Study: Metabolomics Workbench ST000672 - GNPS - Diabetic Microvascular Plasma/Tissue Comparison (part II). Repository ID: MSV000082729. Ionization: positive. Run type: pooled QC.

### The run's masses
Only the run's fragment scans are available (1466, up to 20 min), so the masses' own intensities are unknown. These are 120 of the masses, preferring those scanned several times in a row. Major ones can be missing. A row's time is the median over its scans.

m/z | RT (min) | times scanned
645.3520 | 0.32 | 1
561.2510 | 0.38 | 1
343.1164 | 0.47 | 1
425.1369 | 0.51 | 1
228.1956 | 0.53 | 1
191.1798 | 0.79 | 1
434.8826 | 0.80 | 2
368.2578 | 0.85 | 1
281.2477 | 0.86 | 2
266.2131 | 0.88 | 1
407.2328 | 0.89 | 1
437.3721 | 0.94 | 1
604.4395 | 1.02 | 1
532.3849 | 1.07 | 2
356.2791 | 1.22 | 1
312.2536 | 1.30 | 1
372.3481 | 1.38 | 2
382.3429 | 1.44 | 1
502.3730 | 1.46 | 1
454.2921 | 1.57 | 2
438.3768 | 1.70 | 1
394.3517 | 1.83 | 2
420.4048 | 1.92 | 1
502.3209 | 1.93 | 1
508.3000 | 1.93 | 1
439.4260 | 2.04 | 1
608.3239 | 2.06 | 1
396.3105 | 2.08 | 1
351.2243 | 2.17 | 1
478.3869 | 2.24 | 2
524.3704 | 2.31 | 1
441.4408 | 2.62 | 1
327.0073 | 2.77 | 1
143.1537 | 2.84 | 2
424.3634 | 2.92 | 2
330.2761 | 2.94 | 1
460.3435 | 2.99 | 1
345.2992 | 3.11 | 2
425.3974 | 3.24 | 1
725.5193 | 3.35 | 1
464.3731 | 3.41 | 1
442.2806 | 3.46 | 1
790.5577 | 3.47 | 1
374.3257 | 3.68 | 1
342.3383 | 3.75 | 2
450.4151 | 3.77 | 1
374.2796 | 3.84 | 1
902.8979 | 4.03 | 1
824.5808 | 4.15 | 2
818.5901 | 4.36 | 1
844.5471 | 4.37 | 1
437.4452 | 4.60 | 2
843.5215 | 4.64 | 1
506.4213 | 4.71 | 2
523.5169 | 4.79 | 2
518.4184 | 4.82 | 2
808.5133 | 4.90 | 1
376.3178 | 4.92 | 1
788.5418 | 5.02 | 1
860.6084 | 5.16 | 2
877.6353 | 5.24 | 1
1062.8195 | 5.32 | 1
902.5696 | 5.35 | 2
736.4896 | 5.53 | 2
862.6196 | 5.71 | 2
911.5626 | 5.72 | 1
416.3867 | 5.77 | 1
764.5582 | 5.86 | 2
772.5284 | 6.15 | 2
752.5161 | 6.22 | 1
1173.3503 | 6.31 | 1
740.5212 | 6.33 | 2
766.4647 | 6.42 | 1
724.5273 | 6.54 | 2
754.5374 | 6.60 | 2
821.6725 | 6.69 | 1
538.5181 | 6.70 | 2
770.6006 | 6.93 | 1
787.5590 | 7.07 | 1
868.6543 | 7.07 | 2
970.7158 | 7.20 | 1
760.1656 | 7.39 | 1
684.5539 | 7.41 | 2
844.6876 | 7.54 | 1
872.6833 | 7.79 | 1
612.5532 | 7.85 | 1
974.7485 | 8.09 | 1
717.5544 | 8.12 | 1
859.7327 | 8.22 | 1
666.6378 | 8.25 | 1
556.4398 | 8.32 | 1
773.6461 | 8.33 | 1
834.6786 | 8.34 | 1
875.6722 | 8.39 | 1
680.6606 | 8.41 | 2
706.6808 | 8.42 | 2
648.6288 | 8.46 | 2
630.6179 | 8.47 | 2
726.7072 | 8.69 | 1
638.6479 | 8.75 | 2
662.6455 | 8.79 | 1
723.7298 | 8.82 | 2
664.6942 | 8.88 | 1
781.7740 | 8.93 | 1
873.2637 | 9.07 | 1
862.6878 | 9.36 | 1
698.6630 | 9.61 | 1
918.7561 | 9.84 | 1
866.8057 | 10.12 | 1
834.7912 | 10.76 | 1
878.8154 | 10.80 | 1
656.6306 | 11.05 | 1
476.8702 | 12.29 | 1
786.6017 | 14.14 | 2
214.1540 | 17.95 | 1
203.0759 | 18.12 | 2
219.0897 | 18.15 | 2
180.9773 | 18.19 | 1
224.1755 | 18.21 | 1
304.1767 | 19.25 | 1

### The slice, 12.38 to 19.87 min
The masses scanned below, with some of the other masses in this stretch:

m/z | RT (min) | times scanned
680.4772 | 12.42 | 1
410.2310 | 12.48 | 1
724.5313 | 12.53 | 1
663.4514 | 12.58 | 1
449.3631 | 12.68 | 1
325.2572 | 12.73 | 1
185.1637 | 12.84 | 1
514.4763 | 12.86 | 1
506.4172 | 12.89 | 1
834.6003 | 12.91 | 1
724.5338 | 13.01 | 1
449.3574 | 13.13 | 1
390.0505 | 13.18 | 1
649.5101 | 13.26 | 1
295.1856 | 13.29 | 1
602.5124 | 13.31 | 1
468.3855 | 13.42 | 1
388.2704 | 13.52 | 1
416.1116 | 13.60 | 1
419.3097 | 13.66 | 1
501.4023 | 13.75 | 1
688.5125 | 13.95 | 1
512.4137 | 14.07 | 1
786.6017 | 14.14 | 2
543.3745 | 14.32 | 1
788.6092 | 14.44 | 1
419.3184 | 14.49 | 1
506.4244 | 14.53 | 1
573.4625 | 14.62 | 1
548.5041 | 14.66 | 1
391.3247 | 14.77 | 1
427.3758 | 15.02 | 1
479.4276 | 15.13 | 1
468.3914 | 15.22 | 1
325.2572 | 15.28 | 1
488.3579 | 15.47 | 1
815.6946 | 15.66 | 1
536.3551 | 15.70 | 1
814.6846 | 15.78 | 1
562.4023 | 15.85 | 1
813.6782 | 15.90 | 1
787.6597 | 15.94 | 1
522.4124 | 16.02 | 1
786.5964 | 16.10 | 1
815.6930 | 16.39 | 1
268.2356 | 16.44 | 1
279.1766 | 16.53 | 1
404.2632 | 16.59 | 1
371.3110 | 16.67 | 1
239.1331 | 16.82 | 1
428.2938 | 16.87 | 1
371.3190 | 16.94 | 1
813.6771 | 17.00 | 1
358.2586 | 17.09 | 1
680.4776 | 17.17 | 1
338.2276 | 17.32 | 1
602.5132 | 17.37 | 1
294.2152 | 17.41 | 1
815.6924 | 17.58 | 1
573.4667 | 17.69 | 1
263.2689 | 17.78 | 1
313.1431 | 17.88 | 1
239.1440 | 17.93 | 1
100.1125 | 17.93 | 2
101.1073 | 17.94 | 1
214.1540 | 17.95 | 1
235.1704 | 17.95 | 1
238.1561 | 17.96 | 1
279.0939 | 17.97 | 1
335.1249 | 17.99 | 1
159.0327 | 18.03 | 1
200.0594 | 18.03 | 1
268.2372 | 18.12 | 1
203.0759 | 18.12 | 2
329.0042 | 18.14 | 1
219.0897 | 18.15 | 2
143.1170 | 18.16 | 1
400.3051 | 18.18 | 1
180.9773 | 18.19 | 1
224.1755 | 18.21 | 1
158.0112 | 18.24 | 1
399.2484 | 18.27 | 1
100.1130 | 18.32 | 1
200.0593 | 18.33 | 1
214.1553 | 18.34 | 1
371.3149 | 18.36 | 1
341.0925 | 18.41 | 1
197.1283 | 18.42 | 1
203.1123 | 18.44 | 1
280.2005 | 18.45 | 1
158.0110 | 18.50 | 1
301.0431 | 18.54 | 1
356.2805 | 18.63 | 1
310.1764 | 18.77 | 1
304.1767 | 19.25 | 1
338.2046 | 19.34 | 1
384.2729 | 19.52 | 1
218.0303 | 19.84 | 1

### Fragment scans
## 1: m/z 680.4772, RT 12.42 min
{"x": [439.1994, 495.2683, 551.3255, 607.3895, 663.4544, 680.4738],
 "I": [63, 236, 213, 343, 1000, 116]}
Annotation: [M+NH4]+ of C42H63O4P; probably Tris(2,4-di-tert-butylphenyl)phosphate, CC(C)(C)c1ccc(OP(=O)(Oc2ccc(C(C)(C)C)cc2C(C)(C)C)Oc2ccc(C(C)(C)C)cc2C(C)(C)C)c(C(C)(C)C)c1 or a near isomer. Estimated probability 0.78. Likely class: Organic phosphoric acids and derivatives.
Peak assignments: 495.2683 C30H40O4P+; 551.3255 C34H48O4P+; 607.3895 C38H56O4P+ loss of C4H11N; 663.4544 C42H64O4P+ loss of NH3; 680.4738 C42H67NO4P+ (precursor)
Ranked candidates for C42H63O4P [M+NH4]+: Tris(2,4-di-tert-butylphenyl)phosphate, CC(C)(C)c1ccc(OP(=O)(Oc2ccc(C(C)(C)C)cc2C(C)(C)C)Oc2ccc(C(C)(C)C)cc2C(C)(C)C)c(C(C)(C)C)c1 (36%); tris(3,5-ditert-butylphenyl) phosphate, CC(C)(C)c1cc(OP(=O)(Oc2cc(C(C)(C)C)cc(C(C)(C)C)c2)Oc2cc(C(C)(C)C)cc(C(C)(C)C)c2)cc(C(C)(C)C)c1 (4%); none of these (60%)

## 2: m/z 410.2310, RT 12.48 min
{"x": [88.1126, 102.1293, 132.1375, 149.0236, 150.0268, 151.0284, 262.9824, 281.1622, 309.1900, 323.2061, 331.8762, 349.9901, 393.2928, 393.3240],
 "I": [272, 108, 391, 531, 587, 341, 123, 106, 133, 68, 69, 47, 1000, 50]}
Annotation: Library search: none. No formula scored well. Small ions: 132.1375 C7H18NO+, 88.1126 C5H14N+.

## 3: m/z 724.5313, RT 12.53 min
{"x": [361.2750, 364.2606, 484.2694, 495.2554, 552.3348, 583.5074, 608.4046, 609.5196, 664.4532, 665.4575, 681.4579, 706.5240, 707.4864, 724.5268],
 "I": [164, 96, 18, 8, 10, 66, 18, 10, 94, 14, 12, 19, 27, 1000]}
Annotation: Tentatively the lipid PE O-36:5 (C41H74NO7P, [M+H]+). Estimated probability 0.54.
Peak assignments: 361.2750 C23H37O3+; 364.2606 C18H39NO4P+; 583.5074 C39H67O3+; 608.4046 C34H59NO6P+; 724.5268 C41H75NO7P+ (precursor)

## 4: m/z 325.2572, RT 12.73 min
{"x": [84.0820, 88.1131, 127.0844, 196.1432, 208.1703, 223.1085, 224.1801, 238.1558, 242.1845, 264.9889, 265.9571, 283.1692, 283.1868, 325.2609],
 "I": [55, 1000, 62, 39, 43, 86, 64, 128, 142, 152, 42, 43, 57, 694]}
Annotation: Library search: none. No formula scored well. Small ions: 88.1131 C5H14N+, 84.0820 C5H10N+.

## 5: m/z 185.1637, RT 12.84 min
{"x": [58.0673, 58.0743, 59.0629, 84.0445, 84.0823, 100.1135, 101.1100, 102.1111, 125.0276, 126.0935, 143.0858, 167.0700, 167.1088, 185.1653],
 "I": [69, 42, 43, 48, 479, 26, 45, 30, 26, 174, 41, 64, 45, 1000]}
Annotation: Best ion formula, uncertain: C10H21N2O+. This spectrum alone may not be enough to confirm it.

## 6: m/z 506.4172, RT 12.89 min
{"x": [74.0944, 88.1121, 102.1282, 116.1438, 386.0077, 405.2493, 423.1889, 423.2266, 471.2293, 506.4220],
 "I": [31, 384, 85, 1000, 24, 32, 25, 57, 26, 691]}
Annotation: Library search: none. Candidate ion formulas, none certain: C31H56NO4+, score 0.26. Small ions: 116.1438 C7H18N+, 102.1282 C6H16N+, 88.1121 C5H14N+.

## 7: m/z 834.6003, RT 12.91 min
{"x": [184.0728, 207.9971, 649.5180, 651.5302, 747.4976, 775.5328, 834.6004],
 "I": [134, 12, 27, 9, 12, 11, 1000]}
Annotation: Likely formula C48H84NO8P ([M+H]+, ion C48H85NO8P+). Estimated probability 0.95. Likely class: Glycerophospholipids.
Peak assignments: 184.0728 C5H15NO4P+; 747.4976 C43H72O8P+ loss of C5H13N; 775.5328 C45H76O8P+ loss of C3H9N; 834.6004 C48H85NO8P+ (precursor)

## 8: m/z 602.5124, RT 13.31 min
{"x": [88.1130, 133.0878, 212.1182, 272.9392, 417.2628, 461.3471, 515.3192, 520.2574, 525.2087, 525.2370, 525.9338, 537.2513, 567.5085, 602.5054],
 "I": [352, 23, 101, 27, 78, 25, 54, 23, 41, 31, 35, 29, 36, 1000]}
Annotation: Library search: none. No formula scored well. Small ions: 88.1130 C5H14N+.

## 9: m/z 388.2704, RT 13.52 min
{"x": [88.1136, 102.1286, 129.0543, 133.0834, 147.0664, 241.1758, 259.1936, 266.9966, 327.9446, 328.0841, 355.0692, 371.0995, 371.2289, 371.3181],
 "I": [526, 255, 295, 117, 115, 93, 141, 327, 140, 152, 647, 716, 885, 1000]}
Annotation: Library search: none. No formula scored well. Small ions: 102.1286 C6H16N+.

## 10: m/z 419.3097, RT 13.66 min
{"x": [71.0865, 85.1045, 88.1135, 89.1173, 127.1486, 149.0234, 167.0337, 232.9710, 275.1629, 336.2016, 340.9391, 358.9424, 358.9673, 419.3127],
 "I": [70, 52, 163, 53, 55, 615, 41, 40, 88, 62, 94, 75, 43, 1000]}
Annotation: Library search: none. No formula scored well. Small ions: 127.1486 C9H19+, 71.0865 C5H11+.

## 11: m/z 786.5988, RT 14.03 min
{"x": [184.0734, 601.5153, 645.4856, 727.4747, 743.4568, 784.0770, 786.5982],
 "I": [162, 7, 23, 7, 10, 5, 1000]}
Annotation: Level 3: PC 36:2 | C44H84NO8P | [M+H]+.
Peak assignments: 184.0734 C5H15NO4P+; 645.4856 C36H70O7P+; 786.5982 C44H85NO8P+ (precursor)

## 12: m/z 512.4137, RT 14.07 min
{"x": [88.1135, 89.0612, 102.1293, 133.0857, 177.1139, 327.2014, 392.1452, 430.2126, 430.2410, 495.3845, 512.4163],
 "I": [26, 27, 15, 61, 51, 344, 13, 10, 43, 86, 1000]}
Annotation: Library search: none. No formula scored well.

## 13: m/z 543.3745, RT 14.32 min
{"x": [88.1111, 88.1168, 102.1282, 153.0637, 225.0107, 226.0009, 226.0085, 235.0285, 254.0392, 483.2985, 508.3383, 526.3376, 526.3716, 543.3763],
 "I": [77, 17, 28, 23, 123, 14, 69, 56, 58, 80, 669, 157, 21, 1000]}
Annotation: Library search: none. No formula scored well. Mass differences fit H2O + NH3 to 508.3383. Small ions: 88.1111 C5H14N+.

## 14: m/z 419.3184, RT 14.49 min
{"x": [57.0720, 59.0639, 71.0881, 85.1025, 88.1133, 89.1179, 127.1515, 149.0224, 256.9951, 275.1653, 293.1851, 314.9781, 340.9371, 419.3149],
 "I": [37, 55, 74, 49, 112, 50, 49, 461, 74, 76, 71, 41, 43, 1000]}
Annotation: Likely formula C26H42O4 ([M+H]+, ion C26H43O4+). Estimated probability 0.88. Likely class: Benzene and substituted derivatives. This scan alone may not settle the call.
Peak assignments: 149.0224 C8H5O3+; 275.1653 C17H23O3+; 419.3149 C26H43O4+ (precursor)

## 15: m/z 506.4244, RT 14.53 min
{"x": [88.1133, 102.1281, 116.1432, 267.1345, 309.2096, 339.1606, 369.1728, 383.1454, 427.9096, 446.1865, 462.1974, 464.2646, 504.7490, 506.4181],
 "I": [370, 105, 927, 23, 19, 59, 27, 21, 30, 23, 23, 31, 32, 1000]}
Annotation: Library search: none. No formula scored well. Small ions: 116.1432 C7H18N+, 102.1281 C6H16N+.

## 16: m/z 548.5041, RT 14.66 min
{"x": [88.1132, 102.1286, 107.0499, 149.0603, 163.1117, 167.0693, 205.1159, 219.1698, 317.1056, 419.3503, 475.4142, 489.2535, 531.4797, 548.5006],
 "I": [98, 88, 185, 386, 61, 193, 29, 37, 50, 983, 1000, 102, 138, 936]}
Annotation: The ion is C35H66NO3+. Estimated probability 1.00. Likely class: Fatty Acyls.
Peak assignments: 107.0499 C7H7O+; 149.0603 C9H9O2+; 163.1117 C11H15O+; 419.3503 C27H47O3+; 475.4142 C31H55O3+ loss of C4H11N; 531.4797 C35H63O3+ loss of NH3; 548.5006 C35H66NO3+ (precursor)

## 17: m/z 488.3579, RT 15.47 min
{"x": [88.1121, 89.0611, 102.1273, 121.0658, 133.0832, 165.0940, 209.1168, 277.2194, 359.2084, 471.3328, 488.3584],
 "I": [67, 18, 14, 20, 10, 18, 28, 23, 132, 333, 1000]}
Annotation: The ion is C26H50NO7+. Estimated probability 0.99. Likely class: Benzene and substituted derivatives.
Peak assignments: 121.0658 C8H9O+; 209.1168 C12H17O3+; 359.2084 C18H31O7+; 471.3328 C26H47O7+ loss of NH3; 488.3584 C26H50NO7+ (precursor)

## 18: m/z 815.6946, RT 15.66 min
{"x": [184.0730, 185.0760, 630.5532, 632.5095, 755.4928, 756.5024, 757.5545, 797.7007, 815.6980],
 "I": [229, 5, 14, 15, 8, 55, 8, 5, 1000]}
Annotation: SM 42:1;O2, C47H95N2O6P, [M+H]+; sphingomyelin by its class-specific fragments.
Peak assignments: 184.0730 C5H15NO4P+; 815.6980 C47H96N2O6P+ (precursor)

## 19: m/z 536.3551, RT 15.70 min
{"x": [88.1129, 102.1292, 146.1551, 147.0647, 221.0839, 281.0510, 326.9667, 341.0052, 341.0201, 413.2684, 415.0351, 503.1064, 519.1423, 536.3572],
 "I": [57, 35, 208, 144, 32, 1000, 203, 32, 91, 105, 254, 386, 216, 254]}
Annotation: Likely siloxane background ion. Estimated probability 0.95.

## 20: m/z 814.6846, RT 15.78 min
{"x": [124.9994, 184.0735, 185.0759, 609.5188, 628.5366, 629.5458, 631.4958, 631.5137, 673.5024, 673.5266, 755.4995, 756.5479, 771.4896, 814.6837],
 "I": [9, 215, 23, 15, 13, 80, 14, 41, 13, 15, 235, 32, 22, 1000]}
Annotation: Best ion formula, uncertain: C47H94N2O6P+. The selected precursor is its M+1 isotope peak.

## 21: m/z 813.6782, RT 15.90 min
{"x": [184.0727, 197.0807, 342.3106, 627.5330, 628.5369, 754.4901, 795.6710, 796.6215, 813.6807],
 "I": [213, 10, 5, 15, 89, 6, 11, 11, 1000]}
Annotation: Likely formula C47H93N2O6P ([M+H]+, ion C47H94N2O6P+). Estimated probability 0.94. Likely class: Sphingolipids.
Peak assignments: 184.0727 C5H15NO4P+; 795.6710 C47H92N2O5P+ loss of H2O; 813.6807 C47H94N2O6P+ (precursor)

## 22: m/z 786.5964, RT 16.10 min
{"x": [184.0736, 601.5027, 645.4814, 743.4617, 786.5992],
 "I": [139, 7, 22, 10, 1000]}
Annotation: Best ion formula, uncertain: C44H85NO8P+. Estimated probability 0.82. Likely class: Glycerophospholipids.
Peak assignments: 184.0736 C5H15NO4P+; 786.5992 C44H85NO8P+ (precursor)

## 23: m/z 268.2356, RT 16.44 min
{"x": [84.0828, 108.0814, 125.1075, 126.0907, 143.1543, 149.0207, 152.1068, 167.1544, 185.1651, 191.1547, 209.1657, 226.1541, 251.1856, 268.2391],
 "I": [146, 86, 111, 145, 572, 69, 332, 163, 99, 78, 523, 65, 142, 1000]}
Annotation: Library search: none. No formula scored well. Small ions: 143.1543 C8H19N2+.

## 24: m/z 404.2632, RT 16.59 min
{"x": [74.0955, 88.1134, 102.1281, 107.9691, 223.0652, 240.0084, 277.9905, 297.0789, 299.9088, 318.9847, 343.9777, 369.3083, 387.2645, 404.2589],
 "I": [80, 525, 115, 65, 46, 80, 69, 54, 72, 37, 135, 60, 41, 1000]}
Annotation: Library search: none. No formula scored well. Small ions: 102.1281 C6H16N+, 74.0955 C4H12N+.

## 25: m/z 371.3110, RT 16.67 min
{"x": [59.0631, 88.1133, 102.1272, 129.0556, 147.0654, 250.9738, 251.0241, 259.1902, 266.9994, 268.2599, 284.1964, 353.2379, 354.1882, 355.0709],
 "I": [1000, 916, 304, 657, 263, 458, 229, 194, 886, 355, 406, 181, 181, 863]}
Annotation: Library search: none. No formula scored well. Small ions: 129.0556 C6H9O3+, 102.1272 C6H16N+, 88.1133 C5H14N+.

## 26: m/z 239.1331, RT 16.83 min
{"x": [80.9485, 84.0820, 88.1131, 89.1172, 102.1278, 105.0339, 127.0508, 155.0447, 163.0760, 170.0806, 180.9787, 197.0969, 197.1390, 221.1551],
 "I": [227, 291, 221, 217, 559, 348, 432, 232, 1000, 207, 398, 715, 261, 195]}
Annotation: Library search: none. No formula scored well. Small ions: 84.0820 C5H10N+.

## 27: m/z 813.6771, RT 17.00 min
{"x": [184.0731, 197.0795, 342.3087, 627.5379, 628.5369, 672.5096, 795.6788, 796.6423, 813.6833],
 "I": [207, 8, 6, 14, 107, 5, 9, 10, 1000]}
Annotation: Likely formula C47H93N2O6P ([M+H]+, ion C47H94N2O6P+). Estimated probability 0.94. Likely class: Sphingolipids.
Peak assignments: 184.0731 C5H15NO4P+; 795.6788 C47H92N2O5P+ loss of H2O; 813.6833 C47H94N2O6P+ (precursor)

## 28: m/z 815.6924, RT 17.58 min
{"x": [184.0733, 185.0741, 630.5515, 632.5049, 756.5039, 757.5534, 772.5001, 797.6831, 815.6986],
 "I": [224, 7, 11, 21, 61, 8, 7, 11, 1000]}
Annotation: Tentatively the lipid SM 42:2;O2 (C47H93N2O6P, [M+H]+). The selected precursor is its M+2 isotope peak. Estimated probability 0.52.

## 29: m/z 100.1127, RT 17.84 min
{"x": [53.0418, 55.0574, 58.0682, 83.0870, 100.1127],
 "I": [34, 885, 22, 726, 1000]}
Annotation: The ion is C6H14N+.

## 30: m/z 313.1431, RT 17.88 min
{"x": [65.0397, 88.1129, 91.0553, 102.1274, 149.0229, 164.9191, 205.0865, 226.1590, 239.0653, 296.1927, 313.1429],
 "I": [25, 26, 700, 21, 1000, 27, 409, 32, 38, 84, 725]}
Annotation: [M+H]+ of C19H20O4; probably Benzyl butyl phthalate, CCCCOC(=O)c1ccccc1C(=O)OCc1ccccc1 or a near isomer. Estimated probability 0.81. Likely class: Benzene and substituted derivatives.
Peak assignments: 91.0553 C7H7+; 149.0229 C8H5O3+; 205.0865 C12H13O3+; 313.1429 C19H21O4+ (precursor)
Ranked candidates for C19H20O4 [M+H]+: Benzyl butyl phthalate, CCCCOC(=O)c1ccccc1C(=O)OCc1ccccc1 (45%); none of these (55%)

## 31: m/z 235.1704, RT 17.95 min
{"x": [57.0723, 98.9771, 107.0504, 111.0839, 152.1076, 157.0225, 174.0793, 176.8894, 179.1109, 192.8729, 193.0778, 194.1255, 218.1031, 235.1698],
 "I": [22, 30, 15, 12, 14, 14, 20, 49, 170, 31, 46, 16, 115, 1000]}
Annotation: Best ion formula, uncertain: C15H23O2+. This scan alone may not settle the call.

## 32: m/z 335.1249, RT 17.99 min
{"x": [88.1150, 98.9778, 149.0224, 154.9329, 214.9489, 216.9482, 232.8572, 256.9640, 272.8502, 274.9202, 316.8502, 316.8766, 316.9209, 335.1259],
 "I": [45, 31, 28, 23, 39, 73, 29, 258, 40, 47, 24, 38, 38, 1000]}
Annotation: The ion is C19H20NaO4+. This ion alone may not settle the call.

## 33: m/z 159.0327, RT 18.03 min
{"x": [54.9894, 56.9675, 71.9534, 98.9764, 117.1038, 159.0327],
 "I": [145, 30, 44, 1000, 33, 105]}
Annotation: Likely inorganic or metal-containing ion. Estimated probability 0.80.

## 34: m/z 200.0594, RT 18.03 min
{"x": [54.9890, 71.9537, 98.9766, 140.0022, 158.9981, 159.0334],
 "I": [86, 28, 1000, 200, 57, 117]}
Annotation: Likely calcium adduct ion: CaC7H14NO3+. Estimated probability 0.58.

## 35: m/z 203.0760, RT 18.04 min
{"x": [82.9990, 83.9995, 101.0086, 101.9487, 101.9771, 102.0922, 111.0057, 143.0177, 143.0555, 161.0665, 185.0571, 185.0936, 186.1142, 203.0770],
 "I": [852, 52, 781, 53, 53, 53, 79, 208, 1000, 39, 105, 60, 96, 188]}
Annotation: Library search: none. No formula scored well. Mass differences fit C2H4O2 to 143.0555.

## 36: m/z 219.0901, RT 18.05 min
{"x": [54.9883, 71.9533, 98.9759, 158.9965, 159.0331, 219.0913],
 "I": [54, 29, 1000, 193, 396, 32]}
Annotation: Likely metal adduct ion. Estimated probability 0.71.

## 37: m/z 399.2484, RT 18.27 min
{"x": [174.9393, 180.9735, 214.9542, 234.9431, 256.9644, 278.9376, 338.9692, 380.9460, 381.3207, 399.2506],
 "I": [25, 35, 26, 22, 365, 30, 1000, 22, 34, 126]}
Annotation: Best ion formula, uncertain: C18H40O7P+. Some main peaks are unassigned, so the spectrum may be mixed.

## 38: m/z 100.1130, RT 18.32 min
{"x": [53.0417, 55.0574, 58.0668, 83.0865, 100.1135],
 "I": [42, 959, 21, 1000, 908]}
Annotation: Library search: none. No formula scored well. Mass differences fit NH3 to 83.0865. Small ions: 83.0865 C6H11+.

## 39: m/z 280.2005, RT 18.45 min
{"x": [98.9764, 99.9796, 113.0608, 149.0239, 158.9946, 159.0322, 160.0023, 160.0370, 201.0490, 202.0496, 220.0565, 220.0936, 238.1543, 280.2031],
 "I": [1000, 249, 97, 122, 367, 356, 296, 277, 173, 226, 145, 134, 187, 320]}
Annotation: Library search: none. No formula scored well. Mass differences fit C3H6 to 238.1543. Small ions: 113.0608 C6H9O2+.

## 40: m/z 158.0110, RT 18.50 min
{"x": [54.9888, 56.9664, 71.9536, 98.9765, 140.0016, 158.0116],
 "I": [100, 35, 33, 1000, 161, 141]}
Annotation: Likely inorganic or metal-containing ion. Estimated probability 0.80.

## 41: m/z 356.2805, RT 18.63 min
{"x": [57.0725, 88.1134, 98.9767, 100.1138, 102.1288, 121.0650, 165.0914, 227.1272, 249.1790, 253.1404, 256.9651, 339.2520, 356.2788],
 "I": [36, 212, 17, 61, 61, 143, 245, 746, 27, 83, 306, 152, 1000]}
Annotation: Likely formula C20H34O4 ([M+NH4]+, ion C20H38NO4+). Estimated probability 0.92.
Peak assignments: 121.0650 C8H9O+; 165.0914 C10H13O2+; 227.1272 C12H19O4+; 339.2520 C20H35O4+ loss of NH3; 356.2788 C20H38NO4+ (precursor)
Ranked candidates for C20H34O4 [M+NH4]+: CC(C)(C)CC(C)(C)c1ccc(OCCOCCOCCO)cc1 (60%); none of these (40%)

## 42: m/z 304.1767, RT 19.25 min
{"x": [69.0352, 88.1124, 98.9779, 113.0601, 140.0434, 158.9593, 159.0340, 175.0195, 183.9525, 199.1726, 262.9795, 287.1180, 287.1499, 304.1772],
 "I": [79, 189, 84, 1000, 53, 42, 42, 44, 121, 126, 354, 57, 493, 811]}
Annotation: Likely C=C(C)C(=O)OCCOCCOCCOC(=O)C(=C)C (C14H22O6, [M+NH4]+). Estimated probability 0.72.
Peak assignments: 113.0601 C6H9O2+; 287.1499 C14H23O6+ loss of NH3; 304.1772 C14H26NO6+ (precursor)
Ranked candidates for C14H22O6 [M+NH4]+: C=C(C)C(=O)OCCOCCOCCOC(=O)C(=C)C (72%); none of these (28%)

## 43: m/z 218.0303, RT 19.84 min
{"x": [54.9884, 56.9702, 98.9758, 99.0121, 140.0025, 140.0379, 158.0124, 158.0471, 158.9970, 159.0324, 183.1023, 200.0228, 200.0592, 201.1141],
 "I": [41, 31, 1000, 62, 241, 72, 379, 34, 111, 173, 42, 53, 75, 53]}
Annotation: Likely calcium adduct ion: CaC6H12NO5+. Estimated probability 0.62.

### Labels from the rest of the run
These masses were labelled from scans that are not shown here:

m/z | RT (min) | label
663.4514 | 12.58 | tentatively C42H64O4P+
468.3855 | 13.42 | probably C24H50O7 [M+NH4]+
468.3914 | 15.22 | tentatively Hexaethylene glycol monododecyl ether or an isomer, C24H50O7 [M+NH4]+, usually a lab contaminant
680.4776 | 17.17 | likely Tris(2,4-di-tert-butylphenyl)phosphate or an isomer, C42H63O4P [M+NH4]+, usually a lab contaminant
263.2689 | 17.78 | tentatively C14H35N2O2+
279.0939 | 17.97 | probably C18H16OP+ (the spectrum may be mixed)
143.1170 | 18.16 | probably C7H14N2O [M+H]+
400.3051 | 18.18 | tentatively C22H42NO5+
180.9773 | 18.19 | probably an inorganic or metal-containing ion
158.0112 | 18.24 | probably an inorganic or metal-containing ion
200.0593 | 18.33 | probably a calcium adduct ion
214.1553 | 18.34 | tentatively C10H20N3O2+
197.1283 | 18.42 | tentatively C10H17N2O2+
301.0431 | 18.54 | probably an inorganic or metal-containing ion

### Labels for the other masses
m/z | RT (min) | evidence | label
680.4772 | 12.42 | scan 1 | likely Tris(2,4-di-tert-butylphenyl)phosphate or an isomer, C42H63O4P [M+NH4]+, usually a lab contaminant
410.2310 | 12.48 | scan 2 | unlabelled
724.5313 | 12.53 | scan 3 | tentatively PE O-36:5, C41H74NO7P [M+H]+
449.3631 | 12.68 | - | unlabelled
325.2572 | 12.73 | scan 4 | unlabelled
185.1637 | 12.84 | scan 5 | tentatively C10H21N2O+
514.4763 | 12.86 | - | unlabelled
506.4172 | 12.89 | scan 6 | unlabelled
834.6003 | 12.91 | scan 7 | probably C48H84NO8P [M+H]+
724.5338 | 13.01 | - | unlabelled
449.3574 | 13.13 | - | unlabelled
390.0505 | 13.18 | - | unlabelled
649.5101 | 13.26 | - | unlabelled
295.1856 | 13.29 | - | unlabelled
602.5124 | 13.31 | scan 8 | unlabelled
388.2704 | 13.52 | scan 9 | unlabelled
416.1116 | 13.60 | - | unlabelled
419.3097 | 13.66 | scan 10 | unlabelled
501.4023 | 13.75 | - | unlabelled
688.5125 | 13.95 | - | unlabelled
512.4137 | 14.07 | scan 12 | unlabelled
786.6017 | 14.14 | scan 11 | PC 36:2, C44H84NO8P [M+H]+
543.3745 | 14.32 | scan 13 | unlabelled
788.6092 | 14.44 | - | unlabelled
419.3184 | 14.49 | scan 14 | probably C26H42O4 [M+H]+
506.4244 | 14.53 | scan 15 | unlabelled
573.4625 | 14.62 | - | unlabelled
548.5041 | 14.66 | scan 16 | C35H66NO3+
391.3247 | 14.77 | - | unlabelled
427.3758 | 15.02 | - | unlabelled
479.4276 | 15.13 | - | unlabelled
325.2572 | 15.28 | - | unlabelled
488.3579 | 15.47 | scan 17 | C26H50NO7+
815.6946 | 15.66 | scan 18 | SM 42:1;O2, C47H95N2O6P [M+H]+
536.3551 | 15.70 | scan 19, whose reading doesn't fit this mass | unlabelled
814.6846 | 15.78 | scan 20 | perhaps an isotope peak of C47H94N2O6P+
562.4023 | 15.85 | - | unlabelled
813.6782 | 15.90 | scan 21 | probably C47H93N2O6P [M+H]+
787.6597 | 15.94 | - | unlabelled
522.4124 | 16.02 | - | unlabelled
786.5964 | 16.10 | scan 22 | tentatively C44H85NO8P+
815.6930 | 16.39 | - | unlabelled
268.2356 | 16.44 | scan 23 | unlabelled
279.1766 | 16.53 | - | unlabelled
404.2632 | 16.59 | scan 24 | unlabelled
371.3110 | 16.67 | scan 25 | unlabelled
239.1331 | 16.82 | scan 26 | unlabelled
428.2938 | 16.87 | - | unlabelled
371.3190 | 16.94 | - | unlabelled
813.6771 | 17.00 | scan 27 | probably C47H93N2O6P [M+H]+
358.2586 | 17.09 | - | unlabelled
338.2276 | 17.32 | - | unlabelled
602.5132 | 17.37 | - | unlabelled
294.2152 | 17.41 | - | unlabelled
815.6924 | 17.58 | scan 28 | perhaps an isotope peak of C47H94N2O6P+
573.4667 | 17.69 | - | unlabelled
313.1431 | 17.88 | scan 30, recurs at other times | likely Benzyl butyl phthalate or an isomer, C19H20O4 [M+H]+, usually a lab contaminant (perhaps background, or a peak's tail)
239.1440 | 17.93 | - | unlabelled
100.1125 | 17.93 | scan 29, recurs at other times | probably C6H14N+ (perhaps background, or a peak's tail)
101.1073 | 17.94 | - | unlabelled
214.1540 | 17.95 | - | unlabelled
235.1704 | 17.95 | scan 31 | tentatively C15H23O2+
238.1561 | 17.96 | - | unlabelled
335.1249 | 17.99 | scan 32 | probably C19H20NaO4+
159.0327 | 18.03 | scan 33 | probably an inorganic or metal-containing ion
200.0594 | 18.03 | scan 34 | probably a calcium adduct ion
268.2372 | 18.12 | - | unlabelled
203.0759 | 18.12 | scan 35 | unlabelled
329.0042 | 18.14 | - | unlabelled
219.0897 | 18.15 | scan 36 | probably a metal adduct ion
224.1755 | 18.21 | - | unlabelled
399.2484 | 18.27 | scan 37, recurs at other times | tentatively C18H40O7P+ (the spectrum may be mixed) (perhaps background, or a peak's tail)
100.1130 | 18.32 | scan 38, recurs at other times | unlabelled (perhaps background, or a peak's tail)
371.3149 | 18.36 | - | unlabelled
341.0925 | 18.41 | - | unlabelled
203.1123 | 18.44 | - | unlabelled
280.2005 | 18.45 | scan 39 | unlabelled
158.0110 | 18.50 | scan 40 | probably an inorganic or metal-containing ion
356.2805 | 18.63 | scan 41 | probably C20H34O4 [M+NH4]+
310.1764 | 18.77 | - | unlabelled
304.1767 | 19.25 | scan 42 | likely C=C(C)C(=O)OCCOCCOCCOC(=O)C(=C)C, C14H22O6 [M+NH4]+, usually a lab contaminant
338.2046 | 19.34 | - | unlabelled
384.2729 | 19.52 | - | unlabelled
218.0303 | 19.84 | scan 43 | probably a calcium adduct ion